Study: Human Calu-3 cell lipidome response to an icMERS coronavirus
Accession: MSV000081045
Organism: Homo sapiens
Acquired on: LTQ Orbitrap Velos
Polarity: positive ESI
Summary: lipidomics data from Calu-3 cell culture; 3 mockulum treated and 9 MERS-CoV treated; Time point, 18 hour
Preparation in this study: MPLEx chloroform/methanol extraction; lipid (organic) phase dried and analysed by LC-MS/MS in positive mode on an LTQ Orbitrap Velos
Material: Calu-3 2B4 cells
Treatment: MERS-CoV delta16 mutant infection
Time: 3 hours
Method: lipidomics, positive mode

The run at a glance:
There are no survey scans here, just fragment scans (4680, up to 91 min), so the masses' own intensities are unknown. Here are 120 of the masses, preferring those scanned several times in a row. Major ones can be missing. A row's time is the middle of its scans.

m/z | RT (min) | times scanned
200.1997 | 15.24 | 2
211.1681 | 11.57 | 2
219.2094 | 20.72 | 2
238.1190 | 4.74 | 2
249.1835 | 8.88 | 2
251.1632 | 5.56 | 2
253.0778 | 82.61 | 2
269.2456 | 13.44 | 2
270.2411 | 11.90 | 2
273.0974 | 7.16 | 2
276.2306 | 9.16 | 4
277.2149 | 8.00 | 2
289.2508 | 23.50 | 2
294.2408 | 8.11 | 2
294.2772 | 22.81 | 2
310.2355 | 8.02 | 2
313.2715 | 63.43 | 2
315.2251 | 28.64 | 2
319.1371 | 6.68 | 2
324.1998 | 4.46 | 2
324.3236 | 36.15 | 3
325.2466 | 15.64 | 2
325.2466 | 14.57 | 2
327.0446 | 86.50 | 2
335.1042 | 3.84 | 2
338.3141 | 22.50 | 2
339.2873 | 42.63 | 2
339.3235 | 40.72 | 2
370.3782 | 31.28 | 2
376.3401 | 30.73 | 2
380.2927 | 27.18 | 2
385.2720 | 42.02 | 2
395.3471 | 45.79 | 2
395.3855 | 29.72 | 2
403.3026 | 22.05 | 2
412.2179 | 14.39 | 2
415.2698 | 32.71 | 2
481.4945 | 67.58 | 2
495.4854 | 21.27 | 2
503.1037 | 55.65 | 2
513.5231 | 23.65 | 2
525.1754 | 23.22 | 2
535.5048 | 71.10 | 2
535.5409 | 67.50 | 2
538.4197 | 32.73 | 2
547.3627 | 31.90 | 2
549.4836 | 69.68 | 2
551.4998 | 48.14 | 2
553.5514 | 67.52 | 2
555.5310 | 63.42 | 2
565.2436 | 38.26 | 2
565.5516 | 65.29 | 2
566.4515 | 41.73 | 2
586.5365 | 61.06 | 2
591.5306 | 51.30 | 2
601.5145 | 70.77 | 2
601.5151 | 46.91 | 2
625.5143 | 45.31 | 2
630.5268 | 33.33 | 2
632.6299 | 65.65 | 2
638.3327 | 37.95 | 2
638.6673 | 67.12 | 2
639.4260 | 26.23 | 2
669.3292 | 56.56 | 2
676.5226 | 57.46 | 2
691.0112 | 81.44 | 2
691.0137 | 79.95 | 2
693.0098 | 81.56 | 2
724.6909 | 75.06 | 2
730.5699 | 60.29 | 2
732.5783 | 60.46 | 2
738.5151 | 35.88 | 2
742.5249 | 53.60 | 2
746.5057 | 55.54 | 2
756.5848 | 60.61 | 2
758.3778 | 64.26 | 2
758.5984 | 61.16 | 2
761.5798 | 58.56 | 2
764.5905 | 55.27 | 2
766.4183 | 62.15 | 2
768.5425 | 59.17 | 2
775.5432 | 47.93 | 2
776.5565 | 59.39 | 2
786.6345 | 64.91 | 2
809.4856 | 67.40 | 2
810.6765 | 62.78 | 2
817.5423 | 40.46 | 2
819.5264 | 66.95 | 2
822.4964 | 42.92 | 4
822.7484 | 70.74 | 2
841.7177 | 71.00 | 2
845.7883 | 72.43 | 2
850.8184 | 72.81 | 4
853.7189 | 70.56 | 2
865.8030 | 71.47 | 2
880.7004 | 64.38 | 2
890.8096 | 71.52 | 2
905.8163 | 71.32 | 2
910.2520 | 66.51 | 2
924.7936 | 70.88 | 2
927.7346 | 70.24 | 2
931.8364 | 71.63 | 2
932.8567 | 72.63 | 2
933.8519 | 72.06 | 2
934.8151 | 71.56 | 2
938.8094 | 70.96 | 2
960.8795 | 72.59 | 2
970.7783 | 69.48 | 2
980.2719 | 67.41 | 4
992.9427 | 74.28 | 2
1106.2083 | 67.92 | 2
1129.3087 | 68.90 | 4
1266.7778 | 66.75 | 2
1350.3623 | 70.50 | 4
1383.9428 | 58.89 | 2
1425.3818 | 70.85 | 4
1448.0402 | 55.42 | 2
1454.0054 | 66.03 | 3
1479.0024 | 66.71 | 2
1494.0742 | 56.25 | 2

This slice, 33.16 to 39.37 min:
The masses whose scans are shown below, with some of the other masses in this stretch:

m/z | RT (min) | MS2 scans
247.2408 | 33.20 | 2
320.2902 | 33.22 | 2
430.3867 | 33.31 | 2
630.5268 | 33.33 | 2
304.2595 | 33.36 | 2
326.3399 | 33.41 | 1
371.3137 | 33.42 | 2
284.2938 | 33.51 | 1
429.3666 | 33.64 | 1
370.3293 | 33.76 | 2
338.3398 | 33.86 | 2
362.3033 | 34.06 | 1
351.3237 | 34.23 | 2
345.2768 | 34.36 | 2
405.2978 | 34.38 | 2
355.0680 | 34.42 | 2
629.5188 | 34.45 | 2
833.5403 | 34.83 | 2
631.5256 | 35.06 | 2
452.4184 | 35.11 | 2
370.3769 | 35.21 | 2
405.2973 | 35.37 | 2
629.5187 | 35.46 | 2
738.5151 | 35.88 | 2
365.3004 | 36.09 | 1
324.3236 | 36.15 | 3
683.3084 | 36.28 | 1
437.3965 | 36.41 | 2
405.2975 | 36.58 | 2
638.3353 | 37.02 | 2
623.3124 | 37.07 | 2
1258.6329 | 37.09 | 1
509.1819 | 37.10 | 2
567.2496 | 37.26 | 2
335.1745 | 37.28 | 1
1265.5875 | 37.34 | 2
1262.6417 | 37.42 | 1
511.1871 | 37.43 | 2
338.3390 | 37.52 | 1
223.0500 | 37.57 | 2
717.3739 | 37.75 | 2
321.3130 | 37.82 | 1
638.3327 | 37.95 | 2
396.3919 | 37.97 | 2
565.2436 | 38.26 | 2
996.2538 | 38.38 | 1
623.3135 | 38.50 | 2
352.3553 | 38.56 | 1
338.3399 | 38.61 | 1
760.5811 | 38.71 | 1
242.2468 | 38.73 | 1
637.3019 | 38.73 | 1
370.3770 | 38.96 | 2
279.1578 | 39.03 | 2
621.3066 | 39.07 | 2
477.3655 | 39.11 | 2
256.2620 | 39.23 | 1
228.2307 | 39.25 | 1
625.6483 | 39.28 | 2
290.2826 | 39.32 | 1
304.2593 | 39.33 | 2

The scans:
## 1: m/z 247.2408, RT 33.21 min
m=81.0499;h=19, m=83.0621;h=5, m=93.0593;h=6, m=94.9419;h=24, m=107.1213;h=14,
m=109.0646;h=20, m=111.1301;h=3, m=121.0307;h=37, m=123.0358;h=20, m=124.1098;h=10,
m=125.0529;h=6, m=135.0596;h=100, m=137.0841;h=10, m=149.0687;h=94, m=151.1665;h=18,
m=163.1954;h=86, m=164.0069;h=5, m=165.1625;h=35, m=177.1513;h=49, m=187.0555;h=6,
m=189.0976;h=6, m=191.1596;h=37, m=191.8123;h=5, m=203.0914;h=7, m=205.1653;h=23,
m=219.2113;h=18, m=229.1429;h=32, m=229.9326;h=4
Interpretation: Ion formula C18H31+; adduct and structure open. A better scan would help confirm this. Much of the strong signal is not assigned to this ion.

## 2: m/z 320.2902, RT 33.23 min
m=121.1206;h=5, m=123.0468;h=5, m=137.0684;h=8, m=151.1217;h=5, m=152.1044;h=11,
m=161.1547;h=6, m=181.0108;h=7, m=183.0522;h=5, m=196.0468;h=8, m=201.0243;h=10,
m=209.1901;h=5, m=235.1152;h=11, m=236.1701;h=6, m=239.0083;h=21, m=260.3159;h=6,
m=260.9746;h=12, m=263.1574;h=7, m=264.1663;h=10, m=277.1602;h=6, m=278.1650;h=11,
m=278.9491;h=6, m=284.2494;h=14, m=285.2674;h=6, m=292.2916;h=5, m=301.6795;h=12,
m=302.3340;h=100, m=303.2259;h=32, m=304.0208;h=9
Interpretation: Tentative composition C19H39NNaO+. This ion alone may not settle the call. Much of the strong signal is not assigned to this ion.

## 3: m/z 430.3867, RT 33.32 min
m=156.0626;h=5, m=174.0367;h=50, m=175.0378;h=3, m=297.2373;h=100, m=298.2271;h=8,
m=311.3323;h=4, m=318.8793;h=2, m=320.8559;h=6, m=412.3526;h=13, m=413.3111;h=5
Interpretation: Ion formula C25H52NO4+; adduct and structure open. A better scan would help confirm this. Much of the strong signal is not assigned to this ion.

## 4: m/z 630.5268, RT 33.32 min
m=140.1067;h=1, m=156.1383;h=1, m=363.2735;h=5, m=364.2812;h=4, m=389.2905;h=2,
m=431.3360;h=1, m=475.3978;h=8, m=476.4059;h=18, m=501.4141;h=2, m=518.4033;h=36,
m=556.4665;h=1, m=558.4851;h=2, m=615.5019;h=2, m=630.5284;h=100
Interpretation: Reads as inorganic or metal-containing ion. A better scan would help confirm this.

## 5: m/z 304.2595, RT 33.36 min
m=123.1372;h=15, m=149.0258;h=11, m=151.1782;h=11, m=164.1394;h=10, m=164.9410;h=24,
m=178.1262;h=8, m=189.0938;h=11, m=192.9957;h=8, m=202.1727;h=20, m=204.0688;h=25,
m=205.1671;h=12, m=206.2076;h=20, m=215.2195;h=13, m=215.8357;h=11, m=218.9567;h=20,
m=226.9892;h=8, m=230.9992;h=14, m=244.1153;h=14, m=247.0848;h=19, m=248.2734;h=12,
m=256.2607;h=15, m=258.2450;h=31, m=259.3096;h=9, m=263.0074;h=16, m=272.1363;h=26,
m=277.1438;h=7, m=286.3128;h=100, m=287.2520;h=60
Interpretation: Ion formula C18H35NNaO+; adduct and structure open. This ion alone may not settle the call. Much of the strong signal is not assigned to this ion.

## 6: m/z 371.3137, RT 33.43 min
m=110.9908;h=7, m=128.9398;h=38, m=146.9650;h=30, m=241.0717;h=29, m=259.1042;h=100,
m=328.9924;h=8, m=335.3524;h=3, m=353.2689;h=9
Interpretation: Ion formula C22H43O4+; adduct and structure open. A better scan would help confirm this. Much of the strong signal is not assigned to this ion.

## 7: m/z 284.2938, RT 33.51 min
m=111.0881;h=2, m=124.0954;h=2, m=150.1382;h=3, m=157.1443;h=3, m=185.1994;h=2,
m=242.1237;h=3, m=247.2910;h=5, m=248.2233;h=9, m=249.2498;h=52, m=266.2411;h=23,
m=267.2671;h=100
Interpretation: Tentative composition C18H38NO+.
Annotated peaks:
- m/z 267.2671 C18H35O+ (loss of NH3)

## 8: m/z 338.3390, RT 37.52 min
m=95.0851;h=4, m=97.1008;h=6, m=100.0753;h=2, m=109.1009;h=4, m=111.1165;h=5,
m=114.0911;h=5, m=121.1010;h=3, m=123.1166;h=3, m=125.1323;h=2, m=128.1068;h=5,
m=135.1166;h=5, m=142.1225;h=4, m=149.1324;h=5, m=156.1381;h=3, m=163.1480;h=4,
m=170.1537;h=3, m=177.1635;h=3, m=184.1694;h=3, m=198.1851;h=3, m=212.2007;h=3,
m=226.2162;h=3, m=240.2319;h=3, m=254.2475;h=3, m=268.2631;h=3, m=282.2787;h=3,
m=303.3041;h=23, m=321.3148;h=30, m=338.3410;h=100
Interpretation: C22H43NO, seen as [M+H]+: FA 22:1 amide. The chain is known only by its carbons and double bonds.
Annotated peaks:
- m/z 338.3410 precursor
- m/z 321.3148 C22H41O+ (loss of NH3)
- m/z 303.3041 C22H39+ (loss of H2O + NH3)
- m/z 282.2787 C18H36NO+ (loss of C4H8)
- m/z 268.2631 C17H34NO+ (loss of C5H10)
- m/z 254.2475 C16H32NO+ (loss of C6H12)
- m/z 240.2319 C15H30NO+ (loss of C7H14)
- m/z 226.2162 C14H28NO+
- m/z 212.2007 C13H26NO+
- m/z 198.1851 C12H24NO+
- m/z 184.1694 C11H22NO+
- m/z 177.1635 C13H21+
- m/z 170.1537 C10H20NO+
- m/z 163.1480 C12H19+
- m/z 156.1381 C9H18NO+
- m/z 149.1324 C11H17+
- m/z 142.1225 C8H16NO+
- m/z 135.1166 C10H15+
- m/z 128.1068 C7H14NO+
- m/z 125.1323 C9H17+
- m/z 123.1166 C9H15+
- m/z 121.1010 C9H13+
- m/z 114.0911 C6H12NO+
- m/z 111.1165 C8H15+
- m/z 109.1009 C8H13+
- m/z 97.1008 C7H13+

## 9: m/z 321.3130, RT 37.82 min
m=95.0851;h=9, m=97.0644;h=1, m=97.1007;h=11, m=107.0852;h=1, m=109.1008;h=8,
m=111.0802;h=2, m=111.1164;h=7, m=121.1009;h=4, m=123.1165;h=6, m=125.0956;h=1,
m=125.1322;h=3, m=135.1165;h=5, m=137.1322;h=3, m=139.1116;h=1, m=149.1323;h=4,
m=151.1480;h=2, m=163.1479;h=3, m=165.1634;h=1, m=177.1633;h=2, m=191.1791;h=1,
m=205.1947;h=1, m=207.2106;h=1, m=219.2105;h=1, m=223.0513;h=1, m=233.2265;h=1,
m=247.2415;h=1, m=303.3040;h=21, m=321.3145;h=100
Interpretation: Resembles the [M+H-H2O]+ spectrum of Lactobacillic acid (CCCCCCC1CC1CCCCCCCCCC(=O)O, m/z 279.2682); the precursor differs by +C3H6. That gives C22H41O+.
Annotated peaks:
- m/z 321.3145 precursor
- m/z 303.3040 C22H39+ (loss of H2O)
- m/z 247.2415 C18H31+ (loss of C4H10O)
- m/z 233.2265 C17H29+ (loss of C5H12O)
- m/z 219.2105 C16H27+
- m/z 207.2106 C15H27+
- m/z 205.1947 C15H25+
- m/z 191.1791 C14H23+
- m/z 177.1633 C13H21+
- m/z 165.1634 C12H21+
- m/z 163.1479 C12H19+
- m/z 151.1480 C11H19+
- m/z 149.1323 C11H17+
- m/z 139.1116 C9H15O+
- m/z 137.1322 C10H17+
- m/z 135.1165 C10H15+
- m/z 125.1322 C9H17+
- m/z 125.0956 C8H13O+
- m/z 123.1165 C9H15+
- m/z 121.1009 C9H13+
- m/z 111.1164 C8H15+
- m/z 111.0802 C7H11O+
- m/z 109.1008 C8H13+
- m/z 107.0852 C8H11+
- m/z 97.1007 C7H13+
- m/z 97.0644 C6H9O+
- m/z 95.0851 C7H11+

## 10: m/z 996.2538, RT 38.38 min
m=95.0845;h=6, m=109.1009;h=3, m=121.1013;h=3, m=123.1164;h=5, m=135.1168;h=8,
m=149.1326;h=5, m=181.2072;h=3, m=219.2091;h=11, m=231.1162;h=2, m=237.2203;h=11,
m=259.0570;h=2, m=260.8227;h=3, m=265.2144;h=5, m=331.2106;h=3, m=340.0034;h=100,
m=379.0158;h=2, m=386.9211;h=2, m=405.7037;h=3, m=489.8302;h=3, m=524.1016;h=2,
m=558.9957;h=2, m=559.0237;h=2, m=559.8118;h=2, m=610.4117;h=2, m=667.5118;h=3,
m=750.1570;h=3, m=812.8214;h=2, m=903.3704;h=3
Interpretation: By mass alone: 135.1168 C10H15+, 95.0845 C7H11+.

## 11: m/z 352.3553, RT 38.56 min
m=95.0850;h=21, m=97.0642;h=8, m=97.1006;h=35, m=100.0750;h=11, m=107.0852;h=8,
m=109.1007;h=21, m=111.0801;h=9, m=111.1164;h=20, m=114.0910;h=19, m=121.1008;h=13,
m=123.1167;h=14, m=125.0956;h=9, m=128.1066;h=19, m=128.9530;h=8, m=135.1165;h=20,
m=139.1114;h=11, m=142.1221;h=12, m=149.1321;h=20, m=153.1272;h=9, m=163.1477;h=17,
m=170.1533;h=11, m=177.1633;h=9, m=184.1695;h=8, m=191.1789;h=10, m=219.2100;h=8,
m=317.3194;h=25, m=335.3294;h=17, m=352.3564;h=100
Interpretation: Ion C23H46NO+, likely [M+H]+ of C23H45NO; structure open. Class: Fatty Acyls.
Annotated peaks:
- m/z 352.3564 precursor
- m/z 335.3294 C23H43O+ (loss of NH3)
- m/z 317.3194 C23H41+ (loss of H2O + NH3)
- m/z 191.1789 C14H23+
- m/z 184.1695 C11H22NO+
- m/z 177.1633 C13H21+
- m/z 170.1533 C10H20NO+
- m/z 163.1477 C12H19+
- m/z 153.1272 C10H17O+
- m/z 149.1321 C11H17+
- m/z 142.1221 C8H16NO+
- m/z 139.1114 C9H15O+
- m/z 135.1165 C10H15+
- m/z 128.1066 C7H14NO+
- m/z 125.0956 C8H13O+
- m/z 123.1167 C9H15+
- m/z 121.1008 C9H13+
- m/z 114.0910 C6H12NO+
- m/z 111.1164 C8H15+
- m/z 111.0801 C7H11O+
- m/z 109.1007 C8H13+
- m/z 107.0852 C8H11+
- m/z 100.0750 C5H10NO+
- m/z 97.1006 C7H13+
- m/z 97.0642 C6H9O+
- m/z 95.0850 C7H11+

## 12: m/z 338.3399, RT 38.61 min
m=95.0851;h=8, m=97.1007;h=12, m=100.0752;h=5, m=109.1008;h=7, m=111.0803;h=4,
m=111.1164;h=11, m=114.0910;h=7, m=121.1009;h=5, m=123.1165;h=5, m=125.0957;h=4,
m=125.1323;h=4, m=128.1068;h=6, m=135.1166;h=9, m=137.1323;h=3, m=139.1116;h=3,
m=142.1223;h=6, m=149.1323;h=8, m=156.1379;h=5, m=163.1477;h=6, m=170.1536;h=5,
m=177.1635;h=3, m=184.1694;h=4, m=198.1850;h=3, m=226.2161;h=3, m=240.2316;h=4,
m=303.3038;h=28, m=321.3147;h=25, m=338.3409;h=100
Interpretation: FA 22:1 amide, C22H43NO, [M+H]+ (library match).
Annotated peaks:
- m/z 338.3409 precursor
- m/z 321.3147 C22H41O+ (loss of NH3)
- m/z 303.3038 C22H39+ (loss of H2O + NH3)
- m/z 240.2316 C15H30NO+ (loss of C7H14)
- m/z 226.2161 C14H28NO+
- m/z 198.1850 C12H24NO+
- m/z 184.1694 C11H22NO+
- m/z 177.1635 C13H21+
- m/z 170.1536 C10H20NO+
- m/z 163.1477 C12H19+
- m/z 156.1379 C9H18NO+
- m/z 149.1323 C11H17+
- m/z 142.1223 C8H16NO+
- m/z 139.1116 C9H15O+
- m/z 137.1323 C10H17+
- m/z 135.1166 C10H15+
- m/z 128.1068 C7H14NO+
- m/z 125.1323 C9H17+
- m/z 123.1165 C9H15+
- m/z 121.1009 C9H13+
- m/z 114.0910 C6H12NO+
- m/z 111.1164 C8H15+
- m/z 109.1008 C8H13+
- m/z 97.1007 C7H13+

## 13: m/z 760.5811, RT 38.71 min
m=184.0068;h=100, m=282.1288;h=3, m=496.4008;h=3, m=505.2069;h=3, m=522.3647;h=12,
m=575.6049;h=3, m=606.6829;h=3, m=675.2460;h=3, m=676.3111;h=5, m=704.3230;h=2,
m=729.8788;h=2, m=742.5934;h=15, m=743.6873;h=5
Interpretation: Ion formula C42H83NO8P+; adduct and structure open.

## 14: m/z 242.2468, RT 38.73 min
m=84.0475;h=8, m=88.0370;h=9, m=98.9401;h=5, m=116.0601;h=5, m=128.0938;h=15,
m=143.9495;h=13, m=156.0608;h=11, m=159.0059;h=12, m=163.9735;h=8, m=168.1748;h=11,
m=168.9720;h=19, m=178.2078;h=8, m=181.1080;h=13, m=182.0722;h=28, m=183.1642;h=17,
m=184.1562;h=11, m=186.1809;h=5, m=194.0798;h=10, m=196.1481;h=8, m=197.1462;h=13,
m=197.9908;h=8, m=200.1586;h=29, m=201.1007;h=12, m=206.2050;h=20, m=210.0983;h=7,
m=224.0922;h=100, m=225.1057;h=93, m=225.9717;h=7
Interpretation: Tentative composition C15H32NO+. A better scan would help confirm this. Much of the strong signal is not assigned to this ion.

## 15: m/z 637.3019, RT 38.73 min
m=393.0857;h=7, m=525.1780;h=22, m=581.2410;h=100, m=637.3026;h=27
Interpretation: Ranked ion formulas (unconfirmed): C29H49O15+, score 0.84. If right, neutral C29H48O15, [M+H]+. Assuming C29H49O15+: fragment formulas: 581.2410 C25H41O15+, 525.1780 C21H33O15+, 393.0857 C11H21O15+. Precursor loses C4H8 to 581.2410.

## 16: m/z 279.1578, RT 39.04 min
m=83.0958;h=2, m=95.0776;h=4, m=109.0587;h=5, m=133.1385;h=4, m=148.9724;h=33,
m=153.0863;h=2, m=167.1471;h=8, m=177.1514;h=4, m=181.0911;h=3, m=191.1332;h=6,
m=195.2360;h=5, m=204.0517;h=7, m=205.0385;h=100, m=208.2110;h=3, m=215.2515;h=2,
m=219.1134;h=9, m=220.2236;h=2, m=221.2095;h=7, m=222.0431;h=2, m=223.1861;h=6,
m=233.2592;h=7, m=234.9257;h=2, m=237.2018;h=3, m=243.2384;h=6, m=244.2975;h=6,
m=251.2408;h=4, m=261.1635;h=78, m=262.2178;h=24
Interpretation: Ion formula C16H23O4+; adduct and structure open. A better scan would help confirm this. Much of the strong signal is not assigned to this ion.

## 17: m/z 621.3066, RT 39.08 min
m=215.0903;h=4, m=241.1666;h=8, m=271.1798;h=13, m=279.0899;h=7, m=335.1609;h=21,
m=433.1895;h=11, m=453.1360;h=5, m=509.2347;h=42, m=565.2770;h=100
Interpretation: Ion formula C33H51O7P2+; adduct and structure open. A better scan would help confirm this.

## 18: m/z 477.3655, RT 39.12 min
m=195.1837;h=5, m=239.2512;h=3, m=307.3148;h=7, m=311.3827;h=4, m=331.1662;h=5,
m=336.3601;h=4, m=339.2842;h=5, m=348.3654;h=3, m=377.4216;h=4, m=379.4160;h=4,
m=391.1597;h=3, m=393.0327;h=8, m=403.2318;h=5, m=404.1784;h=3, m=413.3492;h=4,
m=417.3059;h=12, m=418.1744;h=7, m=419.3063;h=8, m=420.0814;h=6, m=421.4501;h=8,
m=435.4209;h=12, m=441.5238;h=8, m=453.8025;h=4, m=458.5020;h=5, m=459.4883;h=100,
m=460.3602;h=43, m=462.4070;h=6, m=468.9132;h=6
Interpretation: Tentative composition C28H49N2O4+. A better scan would help confirm this.

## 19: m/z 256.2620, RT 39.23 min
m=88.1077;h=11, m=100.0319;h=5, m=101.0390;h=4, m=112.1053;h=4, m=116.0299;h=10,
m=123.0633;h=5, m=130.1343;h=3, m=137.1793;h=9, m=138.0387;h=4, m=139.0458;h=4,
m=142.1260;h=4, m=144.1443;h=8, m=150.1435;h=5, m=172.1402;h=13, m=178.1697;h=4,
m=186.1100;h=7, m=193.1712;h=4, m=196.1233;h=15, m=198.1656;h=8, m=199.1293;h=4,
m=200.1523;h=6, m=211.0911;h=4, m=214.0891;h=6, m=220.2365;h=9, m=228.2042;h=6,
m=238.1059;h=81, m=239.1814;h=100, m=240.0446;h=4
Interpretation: Tentative composition C16H34NO+. Much of the strong signal is not assigned to this ion.

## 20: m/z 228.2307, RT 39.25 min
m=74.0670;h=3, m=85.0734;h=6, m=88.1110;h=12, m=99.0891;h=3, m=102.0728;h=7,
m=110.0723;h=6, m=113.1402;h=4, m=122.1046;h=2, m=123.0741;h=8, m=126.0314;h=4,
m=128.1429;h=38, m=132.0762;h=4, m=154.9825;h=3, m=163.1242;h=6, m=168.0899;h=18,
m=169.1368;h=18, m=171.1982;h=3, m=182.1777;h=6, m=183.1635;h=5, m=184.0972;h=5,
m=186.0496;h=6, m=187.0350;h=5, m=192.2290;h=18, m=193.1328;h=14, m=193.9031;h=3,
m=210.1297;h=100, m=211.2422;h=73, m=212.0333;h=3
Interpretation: Tentative composition C14H30NO+. Much of the strong signal is not assigned to this ion.

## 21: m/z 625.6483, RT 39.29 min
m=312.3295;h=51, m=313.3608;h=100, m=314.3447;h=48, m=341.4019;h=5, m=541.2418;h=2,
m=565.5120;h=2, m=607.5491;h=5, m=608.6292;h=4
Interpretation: Tentative composition C40H83N2O2+. What was isolated is the M+2 isotope of that ion.

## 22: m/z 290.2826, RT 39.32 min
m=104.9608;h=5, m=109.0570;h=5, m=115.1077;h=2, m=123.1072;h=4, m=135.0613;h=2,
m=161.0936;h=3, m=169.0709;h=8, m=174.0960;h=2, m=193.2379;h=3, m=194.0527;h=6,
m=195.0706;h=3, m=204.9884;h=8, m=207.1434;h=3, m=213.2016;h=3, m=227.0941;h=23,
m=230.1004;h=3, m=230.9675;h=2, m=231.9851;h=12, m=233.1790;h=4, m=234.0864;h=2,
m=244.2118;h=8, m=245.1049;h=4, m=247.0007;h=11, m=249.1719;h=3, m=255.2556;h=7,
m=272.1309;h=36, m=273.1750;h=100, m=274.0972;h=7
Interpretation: Tentative composition C20H36N+. A better scan would help confirm this. Much of the strong signal is not assigned to this ion.

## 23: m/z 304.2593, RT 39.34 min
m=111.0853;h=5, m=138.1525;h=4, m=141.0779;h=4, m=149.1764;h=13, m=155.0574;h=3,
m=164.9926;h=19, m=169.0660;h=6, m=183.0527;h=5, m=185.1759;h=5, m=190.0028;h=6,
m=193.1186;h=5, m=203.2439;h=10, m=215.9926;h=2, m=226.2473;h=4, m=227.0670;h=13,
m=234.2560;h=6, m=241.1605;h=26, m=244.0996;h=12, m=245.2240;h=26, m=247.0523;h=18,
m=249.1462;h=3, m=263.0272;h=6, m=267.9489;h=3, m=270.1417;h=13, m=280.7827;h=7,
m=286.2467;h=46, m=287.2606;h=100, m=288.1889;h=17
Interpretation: Tentative composition C18H35NNaO+. This ion alone may not settle the call.

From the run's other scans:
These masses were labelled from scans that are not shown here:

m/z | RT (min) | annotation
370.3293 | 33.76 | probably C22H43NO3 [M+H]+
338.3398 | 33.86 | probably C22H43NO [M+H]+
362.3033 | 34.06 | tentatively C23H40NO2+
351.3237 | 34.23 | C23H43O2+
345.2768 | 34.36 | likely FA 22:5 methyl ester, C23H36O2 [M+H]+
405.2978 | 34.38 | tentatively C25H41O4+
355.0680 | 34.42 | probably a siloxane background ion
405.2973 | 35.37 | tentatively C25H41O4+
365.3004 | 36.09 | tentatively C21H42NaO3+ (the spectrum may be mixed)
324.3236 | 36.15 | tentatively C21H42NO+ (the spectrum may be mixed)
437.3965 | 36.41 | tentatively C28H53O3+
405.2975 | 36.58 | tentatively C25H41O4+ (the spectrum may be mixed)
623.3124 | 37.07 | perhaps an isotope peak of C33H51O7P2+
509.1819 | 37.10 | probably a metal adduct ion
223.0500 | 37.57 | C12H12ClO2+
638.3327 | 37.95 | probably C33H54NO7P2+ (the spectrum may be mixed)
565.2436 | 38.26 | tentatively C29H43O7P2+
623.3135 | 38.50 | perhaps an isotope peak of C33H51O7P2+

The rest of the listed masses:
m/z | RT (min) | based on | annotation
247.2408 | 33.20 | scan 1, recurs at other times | probably C18H31+ (the spectrum may be mixed) (perhaps background, or a peak's tail)
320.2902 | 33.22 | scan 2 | tentatively C19H39NNaO+ (the spectrum may be mixed)
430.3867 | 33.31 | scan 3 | probably C25H52NO4+ (the spectrum may be mixed)
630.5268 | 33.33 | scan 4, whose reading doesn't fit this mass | not assigned
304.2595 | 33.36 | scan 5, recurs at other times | probably C18H35NNaO+ (the spectrum may be mixed) (perhaps background, or a peak's tail)
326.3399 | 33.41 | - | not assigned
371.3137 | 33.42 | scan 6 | probably C22H43O4+ (the spectrum may be mixed)
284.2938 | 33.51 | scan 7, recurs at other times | tentatively C18H38NO+ (perhaps background, or a peak's tail)
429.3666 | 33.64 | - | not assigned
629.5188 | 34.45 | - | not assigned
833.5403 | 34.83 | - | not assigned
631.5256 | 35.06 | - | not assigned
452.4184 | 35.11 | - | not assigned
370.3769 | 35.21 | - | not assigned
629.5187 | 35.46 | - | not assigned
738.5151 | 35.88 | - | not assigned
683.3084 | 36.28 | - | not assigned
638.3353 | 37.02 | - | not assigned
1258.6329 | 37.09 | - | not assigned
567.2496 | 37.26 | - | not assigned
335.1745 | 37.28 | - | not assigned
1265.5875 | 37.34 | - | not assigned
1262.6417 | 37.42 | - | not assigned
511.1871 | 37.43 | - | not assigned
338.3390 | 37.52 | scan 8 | putatively FA 22:1 amide, C22H43NO [M+H]+, usually a lab contaminant
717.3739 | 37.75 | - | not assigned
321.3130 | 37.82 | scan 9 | C22H41O+
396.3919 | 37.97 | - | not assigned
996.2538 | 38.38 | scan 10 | not assigned
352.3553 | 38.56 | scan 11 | probably C23H45NO [M+H]+
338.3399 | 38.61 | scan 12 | putatively FA 22:1 amide, C22H43NO [M+H]+, usually a lab contaminant
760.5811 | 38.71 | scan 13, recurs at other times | C42H83NO8P+ (perhaps background, or a peak's tail)
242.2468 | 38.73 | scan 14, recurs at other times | tentatively C15H32NO+ (the spectrum may be mixed) (perhaps background, or a peak's tail)
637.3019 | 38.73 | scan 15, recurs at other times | not assigned (perhaps background, or a peak's tail)
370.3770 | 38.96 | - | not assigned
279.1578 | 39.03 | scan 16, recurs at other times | probably C16H23O4+ (the spectrum may be mixed) (perhaps background, or a peak's tail)
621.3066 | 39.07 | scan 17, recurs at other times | probably C33H51O7P2+ (perhaps background, or a peak's tail)
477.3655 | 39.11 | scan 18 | tentatively C28H49N2O4+
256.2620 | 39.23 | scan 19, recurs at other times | tentatively C16H34NO+ (the spectrum may be mixed) (perhaps background, or a peak's tail)
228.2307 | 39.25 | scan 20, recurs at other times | tentatively C14H30NO+ (the spectrum may be mixed) (perhaps background, or a peak's tail)
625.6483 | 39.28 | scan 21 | perhaps an isotope peak of C40H83N2O2+
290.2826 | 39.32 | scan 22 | tentatively C20H36N+ (the spectrum may be mixed)
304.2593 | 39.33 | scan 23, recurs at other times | tentatively C18H35NNaO+ (perhaps background, or a peak's tail)